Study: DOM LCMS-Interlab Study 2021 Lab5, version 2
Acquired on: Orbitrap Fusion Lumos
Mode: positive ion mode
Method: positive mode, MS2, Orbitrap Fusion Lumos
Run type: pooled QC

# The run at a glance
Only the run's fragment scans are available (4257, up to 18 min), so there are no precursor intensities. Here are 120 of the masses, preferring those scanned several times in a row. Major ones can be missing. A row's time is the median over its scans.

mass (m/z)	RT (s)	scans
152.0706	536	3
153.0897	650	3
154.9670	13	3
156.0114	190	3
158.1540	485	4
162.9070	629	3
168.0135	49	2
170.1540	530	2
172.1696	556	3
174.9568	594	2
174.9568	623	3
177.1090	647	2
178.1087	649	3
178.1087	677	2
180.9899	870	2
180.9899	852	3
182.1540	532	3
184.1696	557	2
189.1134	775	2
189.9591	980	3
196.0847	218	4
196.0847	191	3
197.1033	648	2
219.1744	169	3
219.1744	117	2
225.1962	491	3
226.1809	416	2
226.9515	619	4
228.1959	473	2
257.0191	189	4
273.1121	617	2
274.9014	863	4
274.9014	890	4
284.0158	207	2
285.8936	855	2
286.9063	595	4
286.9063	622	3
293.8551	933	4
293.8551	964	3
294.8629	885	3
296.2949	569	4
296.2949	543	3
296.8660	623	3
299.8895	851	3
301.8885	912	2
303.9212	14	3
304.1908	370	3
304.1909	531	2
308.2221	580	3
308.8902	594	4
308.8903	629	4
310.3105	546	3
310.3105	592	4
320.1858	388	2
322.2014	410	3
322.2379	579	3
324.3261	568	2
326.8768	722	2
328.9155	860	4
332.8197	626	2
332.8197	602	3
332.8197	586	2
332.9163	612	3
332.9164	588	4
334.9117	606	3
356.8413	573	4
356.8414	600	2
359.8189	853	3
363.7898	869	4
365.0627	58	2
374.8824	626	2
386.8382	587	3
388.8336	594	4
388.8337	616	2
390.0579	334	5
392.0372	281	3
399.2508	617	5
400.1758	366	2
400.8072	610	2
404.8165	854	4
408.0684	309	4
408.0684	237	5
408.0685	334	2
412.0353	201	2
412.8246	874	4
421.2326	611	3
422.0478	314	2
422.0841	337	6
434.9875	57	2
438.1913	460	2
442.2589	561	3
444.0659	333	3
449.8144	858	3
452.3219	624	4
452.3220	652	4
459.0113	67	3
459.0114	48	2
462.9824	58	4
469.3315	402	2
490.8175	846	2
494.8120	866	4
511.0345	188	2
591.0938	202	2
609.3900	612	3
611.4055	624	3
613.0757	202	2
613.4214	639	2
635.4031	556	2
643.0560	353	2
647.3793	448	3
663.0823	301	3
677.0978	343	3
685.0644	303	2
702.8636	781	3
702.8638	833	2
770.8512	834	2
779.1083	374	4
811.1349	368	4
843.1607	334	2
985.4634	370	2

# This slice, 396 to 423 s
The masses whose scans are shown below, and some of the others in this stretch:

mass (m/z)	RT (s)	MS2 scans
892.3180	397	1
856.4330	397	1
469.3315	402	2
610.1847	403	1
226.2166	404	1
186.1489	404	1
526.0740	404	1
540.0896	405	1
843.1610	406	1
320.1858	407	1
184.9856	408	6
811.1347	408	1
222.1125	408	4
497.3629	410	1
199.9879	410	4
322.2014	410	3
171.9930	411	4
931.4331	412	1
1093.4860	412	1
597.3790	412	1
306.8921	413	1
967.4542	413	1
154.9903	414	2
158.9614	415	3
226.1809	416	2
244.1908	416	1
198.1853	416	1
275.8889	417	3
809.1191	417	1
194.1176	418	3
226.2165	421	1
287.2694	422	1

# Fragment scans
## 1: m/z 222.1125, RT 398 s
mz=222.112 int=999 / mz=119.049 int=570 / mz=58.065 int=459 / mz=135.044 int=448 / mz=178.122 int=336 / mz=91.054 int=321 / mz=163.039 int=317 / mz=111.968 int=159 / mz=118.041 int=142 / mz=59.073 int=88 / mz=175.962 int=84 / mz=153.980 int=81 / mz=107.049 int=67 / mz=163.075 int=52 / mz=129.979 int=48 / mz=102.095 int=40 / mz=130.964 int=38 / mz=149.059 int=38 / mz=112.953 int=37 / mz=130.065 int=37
The ion is C12H16NO3+. Estimated probability 1.00.
Peaks: 58.065 C3H8N+ (C9H8O3 lost); 91.054 C7H7+ (C5H9NO3 lost); 107.049 C7H7O+ (C5H9NO2 lost); 118.041 C8H6O+•; 119.049 C8H7O+ (C4H9NO2 lost); 130.065 C9H8N+ (C3H8O3 lost); 135.044 C8H7O2+ (C4H9NO lost); 149.059 C9H9O2+ (C3H7NO lost); 163.039 C9H7O3+ (C3H9N lost); 163.075 C10H11O2+ (C2H5NO lost); 178.122 C11H16NO+ (CO2 lost); 222.112 precursor

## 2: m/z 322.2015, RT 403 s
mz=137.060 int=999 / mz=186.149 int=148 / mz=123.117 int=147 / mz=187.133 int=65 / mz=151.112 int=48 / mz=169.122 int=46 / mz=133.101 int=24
Ion C18H28NO4+, likely [M+H]+ of C18H27NO4; structure open. Estimated probability 0.97. Class: Phenols.
Ranked candidates for C18H27NO4 [M+H]+: COc1cc(CNC(=O)CCCCC=CC(C)CO)ccc1O (8%); COc1cc(CNC(=O)CCCCCCCC(C)=O)ccc1O (in silico) (7%); COc1cc(CNC(=O)CCCCC2OC2C(C)C)ccc1O (5%); none of these (80%)
Peaks: 123.117 C9H15+ (C9H13NO4 lost); 137.060 C8H9O2+ (C10H19NO2 lost); 151.112 C10H15O+ (C8H13NO3 lost); 169.122 C10H17O2+ (C8H11NO2 lost); 186.149 C10H20NO2+ (C8H8O2 lost); 187.133 C10H19O3+ (C8H9NO lost)

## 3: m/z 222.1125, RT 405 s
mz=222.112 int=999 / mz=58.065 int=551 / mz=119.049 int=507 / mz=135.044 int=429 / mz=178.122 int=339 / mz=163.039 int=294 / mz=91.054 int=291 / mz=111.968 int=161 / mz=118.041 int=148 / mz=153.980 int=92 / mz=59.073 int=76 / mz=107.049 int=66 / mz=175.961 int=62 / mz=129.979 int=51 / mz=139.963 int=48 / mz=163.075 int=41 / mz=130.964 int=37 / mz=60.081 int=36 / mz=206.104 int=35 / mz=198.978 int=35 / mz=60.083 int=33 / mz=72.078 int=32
The ion is C12H16NO3+. Estimated probability 1.00.
Peaks: 58.065 C3H8N+ (C9H8O3 lost); 60.081 C3H10N+ (C9H6O3 lost); 91.054 C7H7+ (C5H9NO3 lost); 107.049 C7H7O+ (C5H9NO2 lost); 118.041 C8H6O+•; 119.049 C8H7O+ (C4H9NO2 lost); 135.044 C8H7O2+ (C4H9NO lost); 163.039 C9H7O3+ (C3H9N lost); 163.075 C10H11O2+ (C2H5NO lost); 178.122 C11H16NO+ (CO2 lost); 222.112 precursor

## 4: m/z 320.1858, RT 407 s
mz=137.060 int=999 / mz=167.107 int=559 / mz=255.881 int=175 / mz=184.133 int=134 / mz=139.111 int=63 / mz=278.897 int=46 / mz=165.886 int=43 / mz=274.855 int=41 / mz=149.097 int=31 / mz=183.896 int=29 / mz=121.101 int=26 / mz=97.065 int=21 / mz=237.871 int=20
Ion C18H26NO4+, likely [M+H]+ of C18H25NO4; structure open. Estimated probability 0.92. Class: Phenols.
Peaks: 137.060 C8H9O2+ (C10H17NO2 lost); 139.111 C9H15O+ (C9H11NO3 lost); 167.107 C10H15O2+ (C8H11NO2 lost); 184.133 C10H18NO2+ (C8H8O2 lost)

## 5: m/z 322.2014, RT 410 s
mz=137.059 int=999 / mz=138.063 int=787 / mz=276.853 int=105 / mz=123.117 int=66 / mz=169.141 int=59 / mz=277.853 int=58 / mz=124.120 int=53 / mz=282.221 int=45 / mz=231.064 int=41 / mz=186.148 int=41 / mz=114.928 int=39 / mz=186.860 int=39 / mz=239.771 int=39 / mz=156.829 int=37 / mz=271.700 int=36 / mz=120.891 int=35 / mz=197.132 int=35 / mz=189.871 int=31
The ion is C18H28NO4+. Estimated probability 0.96. Class: Phenols.
Peaks: 123.117 C9H15+ (C9H13NO4 lost); 137.059 C8H9O2+ (C10H19NO2 lost); 186.148 C10H20NO2+ (C8H8O2 lost)

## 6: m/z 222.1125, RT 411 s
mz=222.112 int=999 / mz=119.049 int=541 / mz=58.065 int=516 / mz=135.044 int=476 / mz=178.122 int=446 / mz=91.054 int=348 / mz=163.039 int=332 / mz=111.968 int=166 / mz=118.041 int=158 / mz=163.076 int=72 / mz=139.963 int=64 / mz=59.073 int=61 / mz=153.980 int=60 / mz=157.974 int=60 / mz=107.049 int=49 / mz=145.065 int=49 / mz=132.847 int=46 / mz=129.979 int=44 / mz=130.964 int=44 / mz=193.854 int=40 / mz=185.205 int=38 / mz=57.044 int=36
The ion is C12H16NO3+. Estimated probability 1.00.
Peaks: 58.065 C3H8N+ (C9H8O3 lost); 91.054 C7H7+ (C5H9NO3 lost); 107.049 C7H7O+ (C5H9NO2 lost); 118.041 C8H6O+•; 119.049 C8H7O+ (C4H9NO2 lost); 135.044 C8H7O2+ (C4H9NO lost); 145.065 C10H9O+ (C2H7NO2 lost); 163.039 C9H7O3+ (C3H9N lost); 163.076 C10H11O2+ (C2H5NO lost); 178.122 C11H16NO+ (CO2 lost); 222.112 precursor

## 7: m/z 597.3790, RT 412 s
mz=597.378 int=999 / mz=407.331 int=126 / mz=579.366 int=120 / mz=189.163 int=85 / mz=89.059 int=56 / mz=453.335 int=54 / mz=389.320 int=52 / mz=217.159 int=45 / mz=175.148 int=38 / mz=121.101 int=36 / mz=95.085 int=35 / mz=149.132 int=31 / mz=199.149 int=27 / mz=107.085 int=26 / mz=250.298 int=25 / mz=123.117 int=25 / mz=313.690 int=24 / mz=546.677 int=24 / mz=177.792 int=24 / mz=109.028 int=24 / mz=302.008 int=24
Ion formula probably C36H53O7+. Estimated probability 0.68. Class: Prenol lipids.
Peaks: 95.085 C7H11+; 107.085 C8H11+; 109.028 C6H5O2+; 121.101 C9H13+; 123.117 C9H15+; 149.132 C11H17+; 175.148 C13H19+; 189.163 C14H21+; 199.149 C15H19+; 217.159 C15H21O+; 389.320 C29H41+; 407.331 C29H43O+ (C7H10O6 lost); 453.335 C30H45O3+ (C6H8O4 lost); 579.366 C36H51O6+ (H2O lost); 597.378 precursor

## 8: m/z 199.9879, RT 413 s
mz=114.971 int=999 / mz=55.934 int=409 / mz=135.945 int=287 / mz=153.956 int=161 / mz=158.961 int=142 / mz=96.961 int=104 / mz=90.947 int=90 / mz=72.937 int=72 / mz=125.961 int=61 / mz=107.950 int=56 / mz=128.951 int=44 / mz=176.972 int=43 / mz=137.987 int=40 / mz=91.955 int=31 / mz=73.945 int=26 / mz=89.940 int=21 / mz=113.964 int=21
Reads as inorganic or metal-containing ion. Estimated probability 0.80.

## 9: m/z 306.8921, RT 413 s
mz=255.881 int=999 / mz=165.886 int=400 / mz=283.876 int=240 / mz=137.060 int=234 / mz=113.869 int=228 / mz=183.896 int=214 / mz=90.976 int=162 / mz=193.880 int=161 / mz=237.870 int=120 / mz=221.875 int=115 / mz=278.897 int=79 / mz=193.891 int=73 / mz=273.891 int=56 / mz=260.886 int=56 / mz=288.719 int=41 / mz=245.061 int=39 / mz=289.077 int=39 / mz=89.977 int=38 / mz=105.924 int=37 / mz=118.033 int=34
Reads as inorganic or metal-containing ion. Estimated probability 0.80.

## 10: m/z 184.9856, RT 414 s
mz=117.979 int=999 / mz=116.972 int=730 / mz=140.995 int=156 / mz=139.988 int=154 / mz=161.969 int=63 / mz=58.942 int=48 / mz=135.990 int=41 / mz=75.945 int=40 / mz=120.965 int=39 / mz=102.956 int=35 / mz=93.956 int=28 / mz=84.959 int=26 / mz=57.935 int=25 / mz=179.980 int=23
Reads as inorganic or metal-containing ion. Estimated probability 0.80.

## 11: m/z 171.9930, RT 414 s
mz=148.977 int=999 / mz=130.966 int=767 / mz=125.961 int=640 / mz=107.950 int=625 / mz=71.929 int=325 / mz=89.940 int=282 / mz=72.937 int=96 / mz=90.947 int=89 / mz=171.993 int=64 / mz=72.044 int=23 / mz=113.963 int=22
Reads as inorganic or metal-containing ion. Estimated probability 0.80.

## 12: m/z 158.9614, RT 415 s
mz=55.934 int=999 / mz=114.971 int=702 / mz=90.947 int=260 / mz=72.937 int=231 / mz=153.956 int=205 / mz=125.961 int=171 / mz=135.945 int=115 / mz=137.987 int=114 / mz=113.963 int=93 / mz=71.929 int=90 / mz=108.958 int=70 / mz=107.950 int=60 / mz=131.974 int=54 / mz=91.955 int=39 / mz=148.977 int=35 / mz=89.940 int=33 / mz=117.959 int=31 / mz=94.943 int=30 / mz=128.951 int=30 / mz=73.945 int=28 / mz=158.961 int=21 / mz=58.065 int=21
Reads as salt cluster ion. Estimated probability 0.80.

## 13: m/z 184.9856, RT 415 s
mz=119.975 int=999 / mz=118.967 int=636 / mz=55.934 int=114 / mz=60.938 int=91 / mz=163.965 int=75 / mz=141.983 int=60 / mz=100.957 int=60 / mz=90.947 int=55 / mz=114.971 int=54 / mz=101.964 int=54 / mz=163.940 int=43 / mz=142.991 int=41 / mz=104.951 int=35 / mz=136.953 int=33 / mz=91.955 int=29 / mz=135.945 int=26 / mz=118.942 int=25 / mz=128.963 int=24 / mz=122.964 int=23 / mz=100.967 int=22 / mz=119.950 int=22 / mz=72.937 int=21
Reads as inorganic or metal-containing ion. Estimated probability 0.80.

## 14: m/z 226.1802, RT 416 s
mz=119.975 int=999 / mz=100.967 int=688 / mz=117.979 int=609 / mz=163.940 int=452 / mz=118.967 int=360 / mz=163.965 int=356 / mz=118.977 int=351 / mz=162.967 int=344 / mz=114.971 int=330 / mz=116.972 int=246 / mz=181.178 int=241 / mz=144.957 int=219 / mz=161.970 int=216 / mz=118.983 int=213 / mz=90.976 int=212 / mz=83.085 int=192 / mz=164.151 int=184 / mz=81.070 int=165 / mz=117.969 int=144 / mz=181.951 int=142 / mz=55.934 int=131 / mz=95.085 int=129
The ion is C13H24NO2+. This scan alone may not settle the call. Much of the strong signal is not assigned to this ion.

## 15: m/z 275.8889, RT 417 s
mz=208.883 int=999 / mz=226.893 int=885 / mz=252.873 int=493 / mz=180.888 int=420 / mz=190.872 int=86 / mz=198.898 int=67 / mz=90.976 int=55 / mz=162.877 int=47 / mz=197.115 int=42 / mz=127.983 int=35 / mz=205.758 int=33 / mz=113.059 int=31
Reads as inorganic or metal-containing ion. Estimated probability 0.80.

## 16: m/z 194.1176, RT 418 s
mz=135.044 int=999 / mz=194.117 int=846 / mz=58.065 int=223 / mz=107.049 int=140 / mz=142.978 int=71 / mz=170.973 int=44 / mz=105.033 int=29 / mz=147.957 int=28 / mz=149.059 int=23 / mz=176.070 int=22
Ion C11H16NO2+, likely [M]+ of C11H16NO2; structure open. Estimated probability 0.87.
Ranked candidates for C11H16NO2 [M]+: (4-carboxyphenyl)methyl-trimethylazanium, C[N+](C)(C)Cc1ccc(C(=O)O)cc1 (57%); (3-carboxyphenyl)methyl-trimethylazanium, C[N+](C)(C)Cc1cccc(C(=O)O)c1 (6%); none of these (37%)
Peaks: 58.065 C3H8N+ (C8H8O2 lost); 107.049 C7H7O+ (C4H9NO lost); 135.044 C8H7O2+ (C3H9N lost); 194.117 precursor

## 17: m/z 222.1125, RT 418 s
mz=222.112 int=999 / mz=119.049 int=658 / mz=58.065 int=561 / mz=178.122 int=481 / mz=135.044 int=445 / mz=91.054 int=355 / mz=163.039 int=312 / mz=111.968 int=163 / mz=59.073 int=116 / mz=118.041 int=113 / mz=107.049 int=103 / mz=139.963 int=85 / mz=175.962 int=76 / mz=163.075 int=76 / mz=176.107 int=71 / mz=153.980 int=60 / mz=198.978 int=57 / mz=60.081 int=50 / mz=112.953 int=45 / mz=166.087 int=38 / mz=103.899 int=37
The ion is C12H16NO3+. Estimated probability 1.00.
Peaks: 58.065 C3H8N+ (C9H8O3 lost); 60.081 C3H10N+ (C9H6O3 lost); 91.054 C7H7+ (C5H9NO3 lost); 107.049 C7H7O+ (C5H9NO2 lost); 118.041 C8H6O+•; 119.049 C8H7O+ (C4H9NO2 lost); 135.044 C8H7O2+ (C4H9NO lost); 163.039 C9H7O3+ (C3H9N lost); 163.075 C10H11O2+ (C2H5NO lost); 166.087 C9H12NO2+ (C3H4O lost); 176.107 C11H14NO+ (CH2O2 lost); 178.122 C11H16NO+ (CO2 lost); 222.112 precursor

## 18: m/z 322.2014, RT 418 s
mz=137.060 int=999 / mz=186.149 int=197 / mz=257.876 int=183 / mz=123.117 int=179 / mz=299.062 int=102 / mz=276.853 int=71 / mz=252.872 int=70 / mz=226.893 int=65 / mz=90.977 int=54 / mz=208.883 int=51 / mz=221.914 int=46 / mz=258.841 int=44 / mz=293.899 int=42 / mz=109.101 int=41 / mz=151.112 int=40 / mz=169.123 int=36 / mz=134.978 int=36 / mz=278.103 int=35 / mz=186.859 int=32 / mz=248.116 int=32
Ion C18H28NO4+, likely [M+H]+ of C18H27NO4; structure open. Estimated probability 0.80. Class: Phenols. This scan alone may not settle the call.
Peaks: 109.101 C8H13+; 123.117 C9H15+ (C9H13NO4 lost); 137.060 C8H9O2+ (C10H19NO2 lost); 151.112 C10H15O+ (C8H13NO3 lost); 186.149 C10H20NO2+ (C8H8O2 lost)

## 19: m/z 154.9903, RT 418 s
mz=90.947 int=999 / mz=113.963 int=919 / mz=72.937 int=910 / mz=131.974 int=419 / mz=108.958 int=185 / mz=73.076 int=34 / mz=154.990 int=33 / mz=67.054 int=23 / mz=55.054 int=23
Reads as inorganic or metal-containing ion. Estimated probability 0.80.

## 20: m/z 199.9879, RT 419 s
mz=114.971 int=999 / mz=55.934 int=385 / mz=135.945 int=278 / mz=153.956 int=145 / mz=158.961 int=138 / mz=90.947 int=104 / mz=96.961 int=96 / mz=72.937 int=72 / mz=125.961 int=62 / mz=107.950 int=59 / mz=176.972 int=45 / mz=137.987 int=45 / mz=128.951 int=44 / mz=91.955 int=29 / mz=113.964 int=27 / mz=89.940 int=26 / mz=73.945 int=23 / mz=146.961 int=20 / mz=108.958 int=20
Reads as inorganic or metal-containing ion. Estimated probability 0.80.

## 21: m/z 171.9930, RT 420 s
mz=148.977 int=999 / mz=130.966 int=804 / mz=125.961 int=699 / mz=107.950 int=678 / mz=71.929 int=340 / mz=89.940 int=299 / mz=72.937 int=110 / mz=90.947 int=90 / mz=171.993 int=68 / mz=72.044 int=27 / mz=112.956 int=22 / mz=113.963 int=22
Reads as inorganic or metal-containing ion. Estimated probability 0.80.

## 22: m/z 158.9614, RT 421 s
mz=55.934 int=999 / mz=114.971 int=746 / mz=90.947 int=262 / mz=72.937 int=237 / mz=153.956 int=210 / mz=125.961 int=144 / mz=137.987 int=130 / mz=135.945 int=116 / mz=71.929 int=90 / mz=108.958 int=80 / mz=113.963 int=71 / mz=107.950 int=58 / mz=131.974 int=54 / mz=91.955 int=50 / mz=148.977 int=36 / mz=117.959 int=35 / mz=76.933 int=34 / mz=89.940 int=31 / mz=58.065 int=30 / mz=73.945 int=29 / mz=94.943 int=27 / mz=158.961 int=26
Reads as salt cluster ion. Estimated probability 0.80.

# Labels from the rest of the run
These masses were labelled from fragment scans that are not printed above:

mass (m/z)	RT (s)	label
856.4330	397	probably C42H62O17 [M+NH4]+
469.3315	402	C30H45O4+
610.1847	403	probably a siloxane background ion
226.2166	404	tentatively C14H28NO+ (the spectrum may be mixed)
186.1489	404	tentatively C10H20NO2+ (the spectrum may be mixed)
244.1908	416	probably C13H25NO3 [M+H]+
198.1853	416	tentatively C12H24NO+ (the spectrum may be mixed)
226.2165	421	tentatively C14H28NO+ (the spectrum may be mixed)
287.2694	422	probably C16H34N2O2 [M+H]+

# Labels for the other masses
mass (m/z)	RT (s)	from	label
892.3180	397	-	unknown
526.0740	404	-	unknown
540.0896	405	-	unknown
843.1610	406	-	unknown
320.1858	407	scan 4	probably C18H25NO4 [M+H]+
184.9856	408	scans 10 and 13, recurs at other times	probably an inorganic or metal-containing ion (perhaps background, or a peak's tail)
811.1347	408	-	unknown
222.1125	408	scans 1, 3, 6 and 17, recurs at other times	C12H16NO3+ (perhaps background, or a peak's tail)
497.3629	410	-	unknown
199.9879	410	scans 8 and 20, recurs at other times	probably an inorganic or metal-containing ion (perhaps background, or a peak's tail)
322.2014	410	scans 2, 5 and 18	probably C18H27NO4 [M+H]+
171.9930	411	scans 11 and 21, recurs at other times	probably an inorganic or metal-containing ion (perhaps background, or a peak's tail)
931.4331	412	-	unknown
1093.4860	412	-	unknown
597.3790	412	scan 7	tentatively C36H53O7+
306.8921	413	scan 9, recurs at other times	probably an inorganic or metal-containing ion (perhaps background, or a peak's tail)
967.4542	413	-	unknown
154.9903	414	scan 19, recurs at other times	probably an inorganic or metal-containing ion (perhaps background, or a peak's tail)
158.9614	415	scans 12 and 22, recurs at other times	probably a salt cluster ion (perhaps background, or a peak's tail)
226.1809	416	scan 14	probably C13H24NO2+ (the spectrum may be mixed)
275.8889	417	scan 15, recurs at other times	probably an inorganic or metal-containing ion (perhaps background, or a peak's tail)
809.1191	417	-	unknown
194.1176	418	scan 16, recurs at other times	probably C11H16NO2 [M]+ (perhaps background, or a peak's tail)